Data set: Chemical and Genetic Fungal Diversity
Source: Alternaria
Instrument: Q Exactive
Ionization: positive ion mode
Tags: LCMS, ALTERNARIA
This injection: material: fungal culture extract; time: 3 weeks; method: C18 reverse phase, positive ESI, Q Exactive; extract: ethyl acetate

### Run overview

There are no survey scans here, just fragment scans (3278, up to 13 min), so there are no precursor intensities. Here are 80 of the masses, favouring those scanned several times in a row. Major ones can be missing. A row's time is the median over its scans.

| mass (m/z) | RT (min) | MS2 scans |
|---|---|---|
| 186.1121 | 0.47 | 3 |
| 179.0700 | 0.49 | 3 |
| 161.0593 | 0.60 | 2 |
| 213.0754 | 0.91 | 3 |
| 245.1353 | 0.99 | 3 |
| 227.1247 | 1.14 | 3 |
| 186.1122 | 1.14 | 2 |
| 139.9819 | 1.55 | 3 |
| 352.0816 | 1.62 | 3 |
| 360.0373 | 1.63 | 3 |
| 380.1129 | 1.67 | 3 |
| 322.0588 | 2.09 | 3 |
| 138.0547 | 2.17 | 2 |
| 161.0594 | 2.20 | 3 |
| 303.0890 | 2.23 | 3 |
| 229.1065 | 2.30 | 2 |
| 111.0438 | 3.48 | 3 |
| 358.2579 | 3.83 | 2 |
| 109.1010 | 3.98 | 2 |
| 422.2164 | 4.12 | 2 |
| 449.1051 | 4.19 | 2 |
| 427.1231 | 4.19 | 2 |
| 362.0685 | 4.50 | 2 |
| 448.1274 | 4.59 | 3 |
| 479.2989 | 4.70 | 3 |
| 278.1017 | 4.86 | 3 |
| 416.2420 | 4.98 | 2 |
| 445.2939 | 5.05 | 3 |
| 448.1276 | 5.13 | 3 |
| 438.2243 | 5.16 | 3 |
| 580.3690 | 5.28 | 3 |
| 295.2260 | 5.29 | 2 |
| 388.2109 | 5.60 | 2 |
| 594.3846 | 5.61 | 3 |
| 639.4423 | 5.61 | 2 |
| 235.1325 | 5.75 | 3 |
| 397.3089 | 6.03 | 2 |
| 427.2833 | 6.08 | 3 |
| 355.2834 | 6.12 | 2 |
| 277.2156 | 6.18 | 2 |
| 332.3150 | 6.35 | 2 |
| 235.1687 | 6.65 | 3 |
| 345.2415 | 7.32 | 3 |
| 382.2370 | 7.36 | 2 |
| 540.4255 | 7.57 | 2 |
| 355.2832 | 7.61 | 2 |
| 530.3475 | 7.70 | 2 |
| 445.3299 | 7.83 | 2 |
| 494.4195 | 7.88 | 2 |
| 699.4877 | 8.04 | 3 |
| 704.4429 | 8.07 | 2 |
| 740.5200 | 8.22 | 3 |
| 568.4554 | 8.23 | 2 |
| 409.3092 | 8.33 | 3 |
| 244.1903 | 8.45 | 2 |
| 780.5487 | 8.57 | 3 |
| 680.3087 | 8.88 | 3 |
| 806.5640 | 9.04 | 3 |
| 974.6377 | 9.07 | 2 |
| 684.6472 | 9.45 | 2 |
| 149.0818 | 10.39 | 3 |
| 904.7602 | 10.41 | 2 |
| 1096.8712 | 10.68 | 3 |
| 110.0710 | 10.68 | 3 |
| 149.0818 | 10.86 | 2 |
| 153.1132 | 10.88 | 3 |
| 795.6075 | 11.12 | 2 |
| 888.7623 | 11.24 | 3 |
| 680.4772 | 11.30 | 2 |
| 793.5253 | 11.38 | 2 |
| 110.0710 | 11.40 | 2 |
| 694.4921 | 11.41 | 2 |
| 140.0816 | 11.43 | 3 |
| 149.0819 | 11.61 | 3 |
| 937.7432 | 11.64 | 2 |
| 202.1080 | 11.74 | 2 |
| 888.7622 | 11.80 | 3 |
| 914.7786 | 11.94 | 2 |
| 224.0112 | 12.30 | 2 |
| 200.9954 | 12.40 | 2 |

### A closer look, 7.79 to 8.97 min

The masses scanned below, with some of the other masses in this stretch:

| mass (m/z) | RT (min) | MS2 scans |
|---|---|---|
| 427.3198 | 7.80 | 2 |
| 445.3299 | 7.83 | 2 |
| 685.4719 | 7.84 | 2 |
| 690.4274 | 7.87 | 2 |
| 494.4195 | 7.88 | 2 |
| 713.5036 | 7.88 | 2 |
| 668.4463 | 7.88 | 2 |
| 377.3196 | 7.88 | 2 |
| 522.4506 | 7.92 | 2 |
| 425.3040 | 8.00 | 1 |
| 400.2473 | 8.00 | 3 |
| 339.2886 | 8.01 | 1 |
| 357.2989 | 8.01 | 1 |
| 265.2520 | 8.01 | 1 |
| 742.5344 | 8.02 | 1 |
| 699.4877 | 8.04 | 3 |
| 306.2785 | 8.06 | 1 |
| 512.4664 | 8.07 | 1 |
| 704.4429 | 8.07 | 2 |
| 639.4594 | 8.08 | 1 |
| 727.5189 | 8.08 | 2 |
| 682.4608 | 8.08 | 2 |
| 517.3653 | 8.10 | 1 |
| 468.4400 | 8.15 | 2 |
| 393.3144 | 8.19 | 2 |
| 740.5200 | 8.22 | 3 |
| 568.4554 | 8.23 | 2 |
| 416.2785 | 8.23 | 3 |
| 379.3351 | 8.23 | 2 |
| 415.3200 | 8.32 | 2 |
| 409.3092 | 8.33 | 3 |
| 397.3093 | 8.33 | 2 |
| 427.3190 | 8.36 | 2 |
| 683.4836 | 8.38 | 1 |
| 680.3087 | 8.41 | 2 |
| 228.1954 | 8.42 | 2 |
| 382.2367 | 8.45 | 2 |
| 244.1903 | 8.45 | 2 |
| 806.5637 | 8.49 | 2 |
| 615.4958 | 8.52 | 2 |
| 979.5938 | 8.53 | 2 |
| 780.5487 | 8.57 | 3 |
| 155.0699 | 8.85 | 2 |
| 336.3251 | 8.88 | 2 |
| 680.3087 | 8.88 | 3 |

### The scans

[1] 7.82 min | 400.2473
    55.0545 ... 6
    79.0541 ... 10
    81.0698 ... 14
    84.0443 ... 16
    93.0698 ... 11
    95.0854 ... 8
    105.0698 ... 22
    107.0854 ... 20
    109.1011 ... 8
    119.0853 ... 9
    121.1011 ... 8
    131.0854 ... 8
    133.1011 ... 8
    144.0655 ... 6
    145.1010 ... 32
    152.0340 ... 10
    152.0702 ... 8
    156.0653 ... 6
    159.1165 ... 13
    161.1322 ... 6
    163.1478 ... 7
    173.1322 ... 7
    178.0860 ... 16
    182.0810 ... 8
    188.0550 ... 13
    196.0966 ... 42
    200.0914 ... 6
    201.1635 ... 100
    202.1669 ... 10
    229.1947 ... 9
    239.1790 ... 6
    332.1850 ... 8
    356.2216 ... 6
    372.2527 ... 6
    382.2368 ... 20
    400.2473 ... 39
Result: Altersetin, C24H33NO4, [M+H]+, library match (level 2). SMILES CC=CC=CC1C=CC2CC(C)CCC2C1(C)C(O)=C1C(=O)C(C(C)O)N=C1O The isomer CC=CC=CC1C=CC2CC(C)CCC2C1(C)C(=O)c1c(O)[nH]c(C(C)O)c1O fits about as well. Belongs to Organoheterocyclic compounds > Pyrrolines.
Peak assignments:
  79.0541 = C6H7+
  81.0698 = C6H9+
  84.0443 = C4H6NO+
  93.0698 = C7H9+
  95.0854 = C7H11+
  105.0698 = C8H9+
  107.0854 = C8H11+
  109.1011 = C8H13+
  119.0853 = C9H11+
  121.1011 = C9H13+
  131.0854 = C10H11+
  133.1011 = C10H13+
  145.1010 = C11H13+
  152.0340 = C7H6NO3+
  152.0702 = C8H10NO2+
  156.0653 = C7H10NO3+
  159.1165 = C12H15+
  161.1322 = C12H17+
  163.1478 = C12H19+
  173.1322 = C13H17+
  178.0860 = C10H12NO2+
  182.0810 = C9H12NO3+
  196.0966 = C10H14NO3+
  201.1635 = C15H21+
  332.1850 = C19H26NO4+ (C5H8 lost)
  382.2368 = C24H32NO3+ (H2O lost)
  400.2473 = C24H34NO4+ precursor

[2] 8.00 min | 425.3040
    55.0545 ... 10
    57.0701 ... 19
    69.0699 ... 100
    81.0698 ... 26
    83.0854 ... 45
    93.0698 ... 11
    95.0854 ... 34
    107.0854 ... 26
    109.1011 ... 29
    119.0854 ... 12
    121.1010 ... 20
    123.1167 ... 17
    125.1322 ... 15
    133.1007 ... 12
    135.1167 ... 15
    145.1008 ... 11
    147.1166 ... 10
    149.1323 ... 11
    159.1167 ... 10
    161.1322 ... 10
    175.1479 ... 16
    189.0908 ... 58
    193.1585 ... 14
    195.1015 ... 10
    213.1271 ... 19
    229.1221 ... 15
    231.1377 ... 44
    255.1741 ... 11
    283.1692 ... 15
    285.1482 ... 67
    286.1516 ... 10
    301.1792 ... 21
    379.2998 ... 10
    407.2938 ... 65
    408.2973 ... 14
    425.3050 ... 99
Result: Composition C28H41O3+; not identified further.
Peak assignments:
  55.0545 = C4H7+
  57.0701 = C4H9+
  69.0699 = C5H9+
  81.0698 = C6H9+
  83.0854 = C6H11+
  93.0698 = C7H9+
  95.0854 = C7H11+
  107.0854 = C8H11+
  109.1011 = C8H13+
  119.0854 = C9H11+
  121.1010 = C9H13+
  123.1167 = C9H15+
  125.1322 = C9H17+
  133.1007 = C10H13+
  135.1167 = C10H15+
  145.1008 = C11H13+
  147.1166 = C11H15+
  149.1323 = C11H17+
  159.1167 = C12H15+
  161.1322 = C12H17+
  175.1479 = C13H19+
  189.0908 = C12H13O2+
  193.1585 = C13H21O+
  195.1015 = C11H15O3+
  213.1271 = C15H17O+
  229.1221 = C15H17O2+
  231.1377 = C15H19O2+
  255.1741 = C18H23O+
  283.1692 = C19H23O2+
  285.1482 = C18H21O3+
  301.1792 = C19H25O3+
  379.2998 = C27H39O+ (CH2O2 lost)
  407.2938 = C28H39O2+ (H2O lost)
  425.3050 = C28H41O3+ precursor

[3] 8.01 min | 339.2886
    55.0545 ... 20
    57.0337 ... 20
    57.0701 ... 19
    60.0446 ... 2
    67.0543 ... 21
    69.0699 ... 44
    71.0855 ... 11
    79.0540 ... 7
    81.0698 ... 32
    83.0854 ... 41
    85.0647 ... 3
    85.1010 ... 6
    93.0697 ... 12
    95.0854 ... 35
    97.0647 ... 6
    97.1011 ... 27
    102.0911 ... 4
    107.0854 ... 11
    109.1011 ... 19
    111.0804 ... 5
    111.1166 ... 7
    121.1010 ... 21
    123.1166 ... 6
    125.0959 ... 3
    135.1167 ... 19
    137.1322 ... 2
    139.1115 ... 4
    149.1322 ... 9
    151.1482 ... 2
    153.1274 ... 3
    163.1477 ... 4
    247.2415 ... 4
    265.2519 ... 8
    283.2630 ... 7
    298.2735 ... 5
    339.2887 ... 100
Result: Composition C21H39O3+; not identified further. Class: Glycerolipids.
Peak assignments:
  55.0545 = C4H7+
  57.0337 = C3H5O+
  57.0701 = C4H9+
  67.0543 = C5H7+
  69.0699 = C5H9+
  71.0855 = C5H11+
  79.0540 = C6H7+
  81.0698 = C6H9+
  83.0854 = C6H11+
  85.0647 = C5H9O+
  85.1010 = C6H13+
  93.0697 = C7H9+
  95.0854 = C7H11+
  97.0647 = C6H9O+
  97.1011 = C7H13+
  107.0854 = C8H11+
  109.1011 = C8H13+
  111.0804 = C7H11O+
  111.1166 = C8H15+
  121.1010 = C9H13+
  123.1166 = C9H15+
  125.0959 = C8H13O+
  135.1167 = C10H15+
  137.1322 = C10H17+
  139.1115 = C9H15O+
  149.1322 = C11H17+
  151.1482 = C11H19+
  153.1274 = C10H17O+
  163.1477 = C12H19+
  247.2415 = C18H31+ (C3H8O3 lost)
  265.2519 = C18H33O+ (C3H6O2 lost)
  283.2630 = C18H35O2+ (C3H4O lost)
  339.2887 = C21H39O3+ precursor

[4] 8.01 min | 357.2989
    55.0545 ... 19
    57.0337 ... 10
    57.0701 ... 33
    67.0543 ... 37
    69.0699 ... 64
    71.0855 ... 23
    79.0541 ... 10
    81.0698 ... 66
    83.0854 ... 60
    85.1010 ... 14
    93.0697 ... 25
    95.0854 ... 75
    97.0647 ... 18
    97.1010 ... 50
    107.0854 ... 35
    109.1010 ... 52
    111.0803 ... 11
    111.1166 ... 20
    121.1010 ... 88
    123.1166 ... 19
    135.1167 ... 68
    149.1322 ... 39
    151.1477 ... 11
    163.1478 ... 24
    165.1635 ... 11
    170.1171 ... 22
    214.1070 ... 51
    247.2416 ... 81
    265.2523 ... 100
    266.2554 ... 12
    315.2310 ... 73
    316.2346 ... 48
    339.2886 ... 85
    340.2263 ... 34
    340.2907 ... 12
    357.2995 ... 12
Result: [M+H]+ of MG 18:1, C21H40O4.
Peak assignments:
  55.0545 = C4H7+
  57.0337 = C3H5O+
  57.0701 = C4H9+
  67.0543 = C5H7+
  69.0699 = C5H9+
  71.0855 = C5H11+
  79.0541 = C6H7+
  81.0698 = C6H9+
  83.0854 = C6H11+
  85.1010 = C6H13+
  93.0697 = C7H9+
  95.0854 = C7H11+
  97.0647 = C6H9O+
  97.1010 = C7H13+
  107.0854 = C8H11+
  109.1010 = C8H13+
  111.0803 = C7H11O+
  111.1166 = C8H15+
  121.1010 = C9H13+
  123.1166 = C9H15+
  135.1167 = C10H15+
  149.1322 = C11H17+
  151.1477 = C11H19+
  163.1478 = C12H19+
  165.1635 = C12H21+
  247.2416 = C18H31+
  265.2523 = C18H33O+ (C3H8O3 lost)
  339.2886 = C21H39O3+ (H2O lost)
  357.2995 = C21H41O4+ precursor

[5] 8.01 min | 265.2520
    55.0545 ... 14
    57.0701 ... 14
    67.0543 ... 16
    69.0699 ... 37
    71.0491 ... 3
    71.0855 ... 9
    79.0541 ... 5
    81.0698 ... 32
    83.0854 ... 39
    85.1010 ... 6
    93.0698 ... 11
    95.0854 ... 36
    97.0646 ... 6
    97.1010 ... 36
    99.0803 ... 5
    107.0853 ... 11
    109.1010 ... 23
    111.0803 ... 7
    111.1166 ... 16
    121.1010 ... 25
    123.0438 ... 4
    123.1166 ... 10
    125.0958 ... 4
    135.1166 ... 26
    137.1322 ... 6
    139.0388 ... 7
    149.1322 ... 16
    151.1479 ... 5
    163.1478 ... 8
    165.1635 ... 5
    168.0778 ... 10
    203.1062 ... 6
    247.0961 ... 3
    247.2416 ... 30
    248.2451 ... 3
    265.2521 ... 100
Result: Composition C18H33O+; not identified further. Class: Fatty Acyls.
Peak assignments:
  55.0545 = C4H7+
  57.0701 = C4H9+
  67.0543 = C5H7+
  69.0699 = C5H9+
  71.0491 = C4H7O+
  71.0855 = C5H11+
  79.0541 = C6H7+
  81.0698 = C6H9+
  83.0854 = C6H11+
  85.1010 = C6H13+
  93.0698 = C7H9+
  95.0854 = C7H11+
  97.0646 = C6H9O+
  97.1010 = C7H13+
  99.0803 = C6H11O+
  107.0853 = C8H11+
  109.1010 = C8H13+
  111.0803 = C7H11O+
  111.1166 = C8H15+
  121.1010 = C9H13+
  123.1166 = C9H15+
  125.0958 = C8H13O+
  135.1166 = C10H15+
  137.1322 = C10H17+
  149.1322 = C11H17+
  151.1479 = C11H19+
  163.1478 = C12H19+
  165.1635 = C12H21+
  247.2416 = C18H31+ (H2O lost)
  265.2521 = C18H33O+ precursor

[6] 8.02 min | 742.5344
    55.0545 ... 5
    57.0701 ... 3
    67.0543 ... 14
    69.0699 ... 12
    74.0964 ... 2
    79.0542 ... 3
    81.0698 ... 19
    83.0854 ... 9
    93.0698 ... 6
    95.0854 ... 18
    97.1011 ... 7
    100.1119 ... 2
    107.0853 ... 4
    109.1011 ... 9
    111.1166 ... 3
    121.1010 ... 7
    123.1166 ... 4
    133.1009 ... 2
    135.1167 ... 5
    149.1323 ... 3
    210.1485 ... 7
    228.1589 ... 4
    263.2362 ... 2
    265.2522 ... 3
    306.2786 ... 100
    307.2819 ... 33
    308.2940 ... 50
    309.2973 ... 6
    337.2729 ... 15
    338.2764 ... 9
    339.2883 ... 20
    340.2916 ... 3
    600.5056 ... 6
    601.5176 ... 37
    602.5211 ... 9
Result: Fragments are those of a phosphatidylethanolamine. Mass fits PE 36:3, C41H76NO8P, as [M+H]+. Only the total of carbons and double bonds is known.
Peak assignments:
  55.0545 = C4H7+
  67.0543 = C5H7+
  69.0699 = C5H9+
  81.0698 = C6H9+
  83.0854 = C6H11+
  93.0698 = C7H9+
  95.0854 = C7H11+
  97.1011 = C7H13+
  107.0853 = C8H11+
  109.1011 = C8H13+
  121.1010 = C9H13+
  123.1166 = C9H15+
  135.1167 = C10H15+
  210.1485 = C12H20NO2+
  306.2786 = C20H36NO+
  308.2940 = C20H38NO+
  337.2729 = C21H37O3+
  339.2883 = C21H39O3+
  601.5176 = C39H69O4+

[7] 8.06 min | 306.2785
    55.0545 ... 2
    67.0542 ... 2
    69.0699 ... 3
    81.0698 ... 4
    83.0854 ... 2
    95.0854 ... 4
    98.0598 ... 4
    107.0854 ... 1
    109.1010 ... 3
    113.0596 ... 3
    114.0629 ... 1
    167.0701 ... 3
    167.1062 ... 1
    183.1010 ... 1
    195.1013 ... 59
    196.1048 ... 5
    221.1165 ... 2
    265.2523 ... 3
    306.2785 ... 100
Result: Tentative composition C20H36NO+. Possibly formed in the source.

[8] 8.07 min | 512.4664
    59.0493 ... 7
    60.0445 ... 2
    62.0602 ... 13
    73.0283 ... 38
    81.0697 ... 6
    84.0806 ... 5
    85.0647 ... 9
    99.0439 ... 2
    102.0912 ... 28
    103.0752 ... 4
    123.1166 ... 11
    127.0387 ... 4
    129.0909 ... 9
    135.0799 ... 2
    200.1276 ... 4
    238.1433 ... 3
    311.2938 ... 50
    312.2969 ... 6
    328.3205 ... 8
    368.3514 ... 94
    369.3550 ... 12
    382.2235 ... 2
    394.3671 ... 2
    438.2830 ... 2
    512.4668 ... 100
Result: Composition C31H62NO4+; not identified further.
Peak assignments:
  59.0493 = C3H7O+
  62.0602 = C2H8NO+
  73.0283 = C3H5O2+
  81.0697 = C6H9+
  84.0806 = C5H10N+
  85.0647 = C5H9O+
  102.0912 = C5H12NO+
  103.0752 = C5H11O2+
  123.1166 = C9H15+
  127.0387 = C6H7O3+
  129.0909 = C7H13O2+
  200.1276 = C10H18NO3+
  311.2938 = C20H39O2+
  328.3205 = C20H42NO2+
  368.3514 = C23H46NO2+
  512.4668 = C31H62NO4+ precursor

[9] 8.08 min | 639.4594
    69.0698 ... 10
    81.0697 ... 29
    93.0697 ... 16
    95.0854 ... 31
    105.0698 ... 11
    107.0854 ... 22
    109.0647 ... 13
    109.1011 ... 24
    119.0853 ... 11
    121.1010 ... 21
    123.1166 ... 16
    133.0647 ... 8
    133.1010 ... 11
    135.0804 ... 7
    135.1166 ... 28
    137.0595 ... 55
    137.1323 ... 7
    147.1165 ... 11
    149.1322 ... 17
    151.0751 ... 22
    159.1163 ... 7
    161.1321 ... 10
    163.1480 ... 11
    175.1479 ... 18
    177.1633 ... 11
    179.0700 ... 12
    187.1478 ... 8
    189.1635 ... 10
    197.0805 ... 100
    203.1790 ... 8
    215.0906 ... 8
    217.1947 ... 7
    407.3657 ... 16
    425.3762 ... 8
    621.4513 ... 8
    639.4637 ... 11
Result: Tentative composition C38H64NaO6+. Another ion of the same compound would help confirm this.
Peak assignments:
  69.0698 = C5H9+
  81.0697 = C6H9+
  93.0697 = C7H9+
  95.0854 = C7H11+
  105.0698 = C8H9+
  107.0854 = C8H11+
  109.0647 = C7H9O+
  109.1011 = C8H13+
  119.0853 = C9H11+
  121.1010 = C9H13+
  123.1166 = C9H15+
  133.0647 = C9H9O+
  133.1010 = C10H13+
  135.0804 = C9H11O+
  135.1166 = C10H15+
  137.0595 = C8H9O2+
  137.1323 = C10H17+
  147.1165 = C11H15+
  149.1322 = C11H17+
  151.0751 = C9H11O2+
  159.1163 = C12H15+
  161.1321 = C12H17+
  163.1480 = C12H19+
  175.1479 = C13H19+
  177.1633 = C13H21+
  179.0700 = C10H11O3+
  187.1478 = C14H19+
  189.1635 = C14H21+
  197.0805 = C10H13O4+
  203.1790 = C15H23+
  215.0906 = C10H15O5+
  217.1947 = C16H25+
  407.3657 = C30H47+
  425.3762 = C30H49O+
  639.4637 = C38H64NaO6+ precursor

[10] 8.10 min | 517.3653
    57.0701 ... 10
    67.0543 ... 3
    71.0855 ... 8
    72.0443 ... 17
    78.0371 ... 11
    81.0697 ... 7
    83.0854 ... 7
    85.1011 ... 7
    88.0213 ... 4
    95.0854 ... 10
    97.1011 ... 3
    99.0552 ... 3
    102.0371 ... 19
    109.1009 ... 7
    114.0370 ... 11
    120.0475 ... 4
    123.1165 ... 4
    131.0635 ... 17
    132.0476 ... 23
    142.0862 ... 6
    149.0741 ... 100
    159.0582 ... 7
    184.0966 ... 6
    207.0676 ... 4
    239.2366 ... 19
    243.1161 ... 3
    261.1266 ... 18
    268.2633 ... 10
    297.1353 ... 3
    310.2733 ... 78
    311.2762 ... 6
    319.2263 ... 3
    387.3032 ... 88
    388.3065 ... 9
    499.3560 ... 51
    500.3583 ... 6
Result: C27H53N2O5S+; most likely C27H52N2O5S as [M+H]+. No structure assigned. Class: Fatty Acyls.
Candidates for C27H52N2O5S [M+H]+, with the chance of each:
  CCCCCCCCCCCCCCCC(=O)SCCNC(=O)CCNC(=O)C(O)C(C)(C)CO (in silico) (0.14)
  CC(C)CCCCCCCCCCCCC(=O)SCCNC(=O)CCNC(=O)C(O)C(C)(C)CO (in silico) (0.03)
  not listed (0.83)
Peak assignments:
  57.0701 = C4H9+
  71.0855 = C5H11+
  72.0443 = C3H6NO+
  78.0371 = C2H8NS+
  81.0697 = C6H9+
  83.0854 = C6H11+
  85.1011 = C6H13+
  95.0854 = C7H11+
  102.0371 = C4H8NS+
  109.1009 = C8H13+
  114.0370 = C5H8NS+
  123.1165 = C9H15+
  131.0635 = C5H11N2S+
  132.0476 = C5H10NOS+
  142.0862 = C7H12NO2+
  149.0741 = C5H13N2OS+
  159.0582 = C6H11N2OS+
  184.0966 = C9H14NO3+
  239.2366 = C16H31O+
  268.2633 = C17H34NO+
  310.2733 = C19H36NO2+
  387.3032 = C21H43N2O2S+
  499.3560 = C27H51N2O4S+ (H2O lost)

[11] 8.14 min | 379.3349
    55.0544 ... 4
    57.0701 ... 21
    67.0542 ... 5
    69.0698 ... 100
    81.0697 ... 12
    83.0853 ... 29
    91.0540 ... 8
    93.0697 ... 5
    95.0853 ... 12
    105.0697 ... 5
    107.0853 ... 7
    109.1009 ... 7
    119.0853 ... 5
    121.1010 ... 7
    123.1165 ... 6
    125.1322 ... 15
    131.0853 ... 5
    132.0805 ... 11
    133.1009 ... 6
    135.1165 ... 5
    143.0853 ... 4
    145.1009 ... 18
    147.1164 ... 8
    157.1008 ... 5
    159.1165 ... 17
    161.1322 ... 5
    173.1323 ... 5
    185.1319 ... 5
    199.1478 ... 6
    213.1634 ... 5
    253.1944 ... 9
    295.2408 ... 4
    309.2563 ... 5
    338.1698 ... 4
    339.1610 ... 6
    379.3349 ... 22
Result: Composition C28H43+; not identified further. Class: Steroids and steroid derivatives.
Candidates, with the chance of each:
  Ergosterol, CC(C)C(C)C=CC(C)C1CCC2C3=CC=C4CC(O)CCC4(C)C3CCC21C as [M+H-H2O]+ (0.26)
  CC(C)C(C)C=CC(C)C1CCC2C3C(O)C=C4CC(O)CCC4(C)C3CCC12C as [M+H-2H2O]+ (0.08)
  CC1=C(C=CC2=CCCC3(C)C2CCC3C(C)C=CC(C)C(C)C)CC(O)CC1 as [M+H-H2O]+ (0.04)
  ergosta-7,22-diene-3beta,6beta-diol, CC(C)C(C)C=CC(C)C1CCC2C3=CC(O)C4CC(O)CCC4(C)C3CCC21C as [M+H-2H2O]+ (0.03)
  not listed (0.59)
Peak assignments:
  55.0544 = C4H7+
  57.0701 = C4H9+
  67.0542 = C5H7+
  69.0698 = C5H9+
  81.0697 = C6H9+
  83.0853 = C6H11+
  91.0540 = C7H7+
  93.0697 = C7H9+
  95.0853 = C7H11+
  105.0697 = C8H9+
  107.0853 = C8H11+
  109.1009 = C8H13+
  119.0853 = C9H11+
  121.1010 = C9H13+
  123.1165 = C9H15+
  125.1322 = C9H17+
  131.0853 = C10H11+
  133.1009 = C10H13+
  135.1165 = C10H15+
  143.0853 = C11H11+
  145.1009 = C11H13+
  147.1164 = C11H15+
  157.1008 = C12H13+
  159.1165 = C12H15+
  161.1322 = C12H17+
  173.1323 = C13H17+
  185.1319 = C14H17+
  199.1478 = C15H19+
  213.1634 = C16H21+
  253.1944 = C19H25+
  295.2408 = C22H31+ (C6H12 lost)
  309.2563 = C23H33+ (C5H10 lost)
  379.3349 = C28H43+ precursor

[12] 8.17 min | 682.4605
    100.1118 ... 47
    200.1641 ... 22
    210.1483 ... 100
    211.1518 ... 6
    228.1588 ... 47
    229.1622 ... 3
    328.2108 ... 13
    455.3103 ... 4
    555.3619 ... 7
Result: C36H63N3O9, seen as [M+H]+. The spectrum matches Enniatin A, CCC(C)C1C(=O)OC(C(C)C)C(=O)N(C)C(C(C)CC)C(=O)OC(C(C)C)C(=O)N(C)C(C(C)CC)C(=O)OC(C(C)C)C(=O)N1C (MSI level 2). No standard was run, so an isomer is possible.
Peak assignments:
  100.1118 = C6H14N+
  200.1641 = C11H22NO2+
  210.1483 = C12H20NO2+
  228.1588 = C12H22NO3+
  328.2108 = C17H30NO5+
  455.3103 = C24H43N2O6+
  555.3619 = C29H51N2O8+

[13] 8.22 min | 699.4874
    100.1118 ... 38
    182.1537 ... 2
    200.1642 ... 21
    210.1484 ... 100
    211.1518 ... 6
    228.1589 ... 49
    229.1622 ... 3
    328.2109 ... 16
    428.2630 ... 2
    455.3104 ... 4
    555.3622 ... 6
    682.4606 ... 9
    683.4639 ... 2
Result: Elutes with scan 12, and the two masses fit one molecule, C36H63N3O9, as [M+H]+ there and [M+NH4]+ here. C36H63N3O9, seen as [M+NH4]+. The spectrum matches Enniatin A, N1(C)C(=O)C(C(C)C)OC(=O)C(C(C)CC)N(C)C(=O)C(C(C)C)OC(=O)C(C(C)CC)N(C)C(=O)C(C(C)C)OC(=O)C1C(C)CC (MSI level 2). No standard was run, so an isomer is possible. Class: Organic acids and derivatives > Peptidomimetics.
Peak assignments:
  100.1118 = C6H14N+
  182.1537 = C11H20NO+
  200.1642 = C11H22NO2+
  210.1484 = C12H20NO2+
  228.1589 = C12H22NO3+
  328.2109 = C17H30NO5+
  428.2630 = C22H38NO7+
  455.3104 = C24H43N2O6+
  555.3622 = C29H51N2O8+
  682.4606 = C36H64N3O9+ (NH3 lost)

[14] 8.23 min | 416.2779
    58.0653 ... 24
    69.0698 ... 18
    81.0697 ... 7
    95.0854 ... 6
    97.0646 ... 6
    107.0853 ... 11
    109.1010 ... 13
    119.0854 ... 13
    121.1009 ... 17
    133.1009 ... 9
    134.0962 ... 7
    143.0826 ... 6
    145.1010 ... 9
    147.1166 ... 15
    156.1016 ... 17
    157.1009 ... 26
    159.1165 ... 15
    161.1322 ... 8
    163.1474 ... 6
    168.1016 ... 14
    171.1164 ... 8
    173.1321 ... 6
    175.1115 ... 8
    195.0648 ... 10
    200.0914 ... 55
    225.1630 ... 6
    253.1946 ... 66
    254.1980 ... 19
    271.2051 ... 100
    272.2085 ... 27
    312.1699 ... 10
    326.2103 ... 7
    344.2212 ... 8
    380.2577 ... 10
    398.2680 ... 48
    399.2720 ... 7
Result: C25H38NO4+; most likely C25H37NO4 as [M+H]+. No structure assigned.
Candidates for C25H37NO4 [M+H]+, with the chance of each:
  CC1CC(C)C2C(C=CC(C3(C)OC3C)C2C(=O)C2=C(O)C(C(C)C)N(C)C2=O)C1 (0.35)
  not listed (0.65)
Peak assignments:
  58.0653 = C3H8N+
  69.0698 = C5H9+
  81.0697 = C6H9+
  95.0854 = C7H11+
  97.0646 = C6H9O+
  107.0853 = C8H11+
  109.1010 = C8H13+
  119.0854 = C9H11+
  121.1009 = C9H13+
  133.1009 = C10H13+
  134.0962 = C9H12N+
  145.1010 = C11H13+
  147.1166 = C11H15+
  156.1016 = C8H14NO2+
  157.1009 = C12H13+
  159.1165 = C12H15+
  161.1322 = C12H17+
  163.1474 = C12H19+
  168.1016 = C9H14NO2+
  171.1164 = C13H15+
  173.1321 = C13H17+
  175.1115 = C12H15O+
  195.0648 = C10H11O4+
  200.0914 = C9H14NO4+
  225.1630 = C17H21+
  253.1946 = C19H25+
  271.2051 = C19H27O+
  326.2103 = C21H28NO2+ (C4H10O2 lost)
  344.2212 = C21H30NO3+ (C4H8O lost)
  380.2577 = C25H34NO2+ (2 H2O lost)
  398.2680 = C25H36NO3+ (H2O lost)

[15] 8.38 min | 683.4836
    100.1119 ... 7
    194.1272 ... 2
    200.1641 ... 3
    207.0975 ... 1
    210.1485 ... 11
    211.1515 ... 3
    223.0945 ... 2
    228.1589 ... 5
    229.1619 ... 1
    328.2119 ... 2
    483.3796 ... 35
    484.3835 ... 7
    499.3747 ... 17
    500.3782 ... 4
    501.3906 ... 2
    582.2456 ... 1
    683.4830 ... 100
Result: Low-mass fragments fit 100.1119 C6H14N+. No formula scored well. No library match.

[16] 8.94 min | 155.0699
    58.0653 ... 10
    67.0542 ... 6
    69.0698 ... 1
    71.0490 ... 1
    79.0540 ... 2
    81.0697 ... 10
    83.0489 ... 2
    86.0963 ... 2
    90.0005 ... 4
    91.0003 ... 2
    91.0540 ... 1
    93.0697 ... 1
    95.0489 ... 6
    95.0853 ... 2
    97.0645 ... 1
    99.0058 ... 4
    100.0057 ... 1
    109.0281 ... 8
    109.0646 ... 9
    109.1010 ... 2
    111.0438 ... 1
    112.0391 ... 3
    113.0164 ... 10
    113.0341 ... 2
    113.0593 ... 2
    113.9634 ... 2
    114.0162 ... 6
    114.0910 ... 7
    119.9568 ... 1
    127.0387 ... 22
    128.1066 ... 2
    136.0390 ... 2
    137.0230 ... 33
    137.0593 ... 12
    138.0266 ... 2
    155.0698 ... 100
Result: C8H11O3+; most likely C8H10O3 as [M+H]+. No structure assigned.

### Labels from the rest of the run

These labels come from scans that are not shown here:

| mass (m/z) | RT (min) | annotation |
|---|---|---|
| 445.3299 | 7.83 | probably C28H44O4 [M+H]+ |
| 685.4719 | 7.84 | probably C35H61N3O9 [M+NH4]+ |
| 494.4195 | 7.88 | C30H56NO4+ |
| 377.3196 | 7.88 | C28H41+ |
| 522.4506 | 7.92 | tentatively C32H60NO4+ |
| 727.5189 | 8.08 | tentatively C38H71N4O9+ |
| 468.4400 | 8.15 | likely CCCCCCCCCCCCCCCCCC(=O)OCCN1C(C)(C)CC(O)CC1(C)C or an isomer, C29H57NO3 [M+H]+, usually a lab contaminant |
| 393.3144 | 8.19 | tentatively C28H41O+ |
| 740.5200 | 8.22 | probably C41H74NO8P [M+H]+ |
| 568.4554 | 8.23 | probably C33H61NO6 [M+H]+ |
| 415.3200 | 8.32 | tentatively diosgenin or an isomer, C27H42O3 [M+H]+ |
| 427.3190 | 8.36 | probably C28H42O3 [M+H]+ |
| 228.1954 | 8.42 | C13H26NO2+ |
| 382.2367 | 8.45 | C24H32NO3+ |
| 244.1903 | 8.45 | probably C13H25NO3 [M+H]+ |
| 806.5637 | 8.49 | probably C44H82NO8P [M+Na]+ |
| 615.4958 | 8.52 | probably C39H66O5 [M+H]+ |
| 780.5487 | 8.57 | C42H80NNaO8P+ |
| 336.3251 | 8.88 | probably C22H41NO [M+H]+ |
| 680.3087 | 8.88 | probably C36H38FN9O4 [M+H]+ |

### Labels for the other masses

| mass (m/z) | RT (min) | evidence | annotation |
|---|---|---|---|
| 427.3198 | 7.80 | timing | probably [M+H-H2O]+ of the molecule that gives 445.3299 (C28H44O4) |
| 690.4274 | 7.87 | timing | probably [M+Na]+ of the molecule that gives 685.4719 (C35H61N3O9) |
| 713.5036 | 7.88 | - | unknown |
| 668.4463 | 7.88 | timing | probably [M+H]+ of the molecule that gives 685.4719 (C35H61N3O9) |
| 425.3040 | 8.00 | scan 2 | C28H41O3+ |
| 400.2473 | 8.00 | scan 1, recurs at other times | putatively Altersetin or an isomer, C24H33NO4 [M+H]+ (perhaps background, or a peak's tail) |
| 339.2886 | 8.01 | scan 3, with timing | probably [M+H-H2O]+ of the molecule that gives 357.2989 (MG 18:1) |
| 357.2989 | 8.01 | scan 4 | MG 18:1, C21H40O4 [M+H]+ |
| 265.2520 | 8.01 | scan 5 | C18H33O+ |
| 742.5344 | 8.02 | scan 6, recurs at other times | PE 36:3, C41H76NO8P [M+H]+ (perhaps background, or a peak's tail) |
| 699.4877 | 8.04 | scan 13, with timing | probably [M+NH4]+ of the molecule that gives 682.4608 (putatively Enniatin A or an isomer) |
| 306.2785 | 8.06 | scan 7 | tentatively C20H36NO+ |
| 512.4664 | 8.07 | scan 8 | C31H62NO4+ |
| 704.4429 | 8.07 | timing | probably [M+Na]+ of the molecule that gives 682.4608 (putatively Enniatin A or an isomer) |
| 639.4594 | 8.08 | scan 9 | tentatively C38H64NaO6+ |
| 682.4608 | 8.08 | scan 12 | putatively Enniatin A or an isomer, C36H63N3O9 [M+H]+ |
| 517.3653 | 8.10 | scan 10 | probably C27H52N2O5S [M+H]+ |
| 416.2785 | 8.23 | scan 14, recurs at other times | probably C25H37NO4 [M+H]+ (perhaps background, or a peak's tail) |
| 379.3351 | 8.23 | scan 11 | C28H43+ |
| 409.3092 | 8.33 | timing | probably [M+H-H2O]+ of the molecule that gives 427.3190 (C28H42O3) |
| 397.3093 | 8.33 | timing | probably [M+H-H2O]+ of the molecule that gives 415.3200 (tentatively diosgenin or an isomer) |
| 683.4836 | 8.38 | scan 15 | unknown |
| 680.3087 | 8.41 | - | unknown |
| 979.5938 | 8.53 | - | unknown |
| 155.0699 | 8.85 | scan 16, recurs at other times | probably C8H10O3 [M+H]+ (perhaps background, or a peak's tail) |

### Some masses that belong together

- At 7.83 min, 2 masses probably come from one molecule, C28H44O4: 445.3299 [M+H]+ and 427.3198 [M+H-H2O]+.
- At 7.84 min, 3 masses probably come from one molecule, C35H61N3O9: 685.4719 [M+NH4]+, 668.4463 [M+H]+ and 690.4274 [M+Na]+.
- At 8.01 min, 2 masses probably come from one molecule, MG 18:1 (C21H40O4): 357.2989 [M+H]+ and 339.2886 [M+H-H2O]+.
- At 8.08 min, 3 masses probably come from one molecule, putatively Enniatin A or an isomer (C36H63N3O9): 682.4608 [M+H]+, 704.4429 [M+Na]+ and 699.4877 [M+NH4]+.
- At 8.32 min, 2 masses probably come from one molecule, tentatively diosgenin or an isomer (C27H42O3): 415.3200 [M+H]+ and 397.3093 [M+H-H2O]+.
- At 8.36 min, 2 masses probably come from one molecule, C28H42O3: 427.3190 [M+H]+ and 409.3092 [M+H-H2O]+.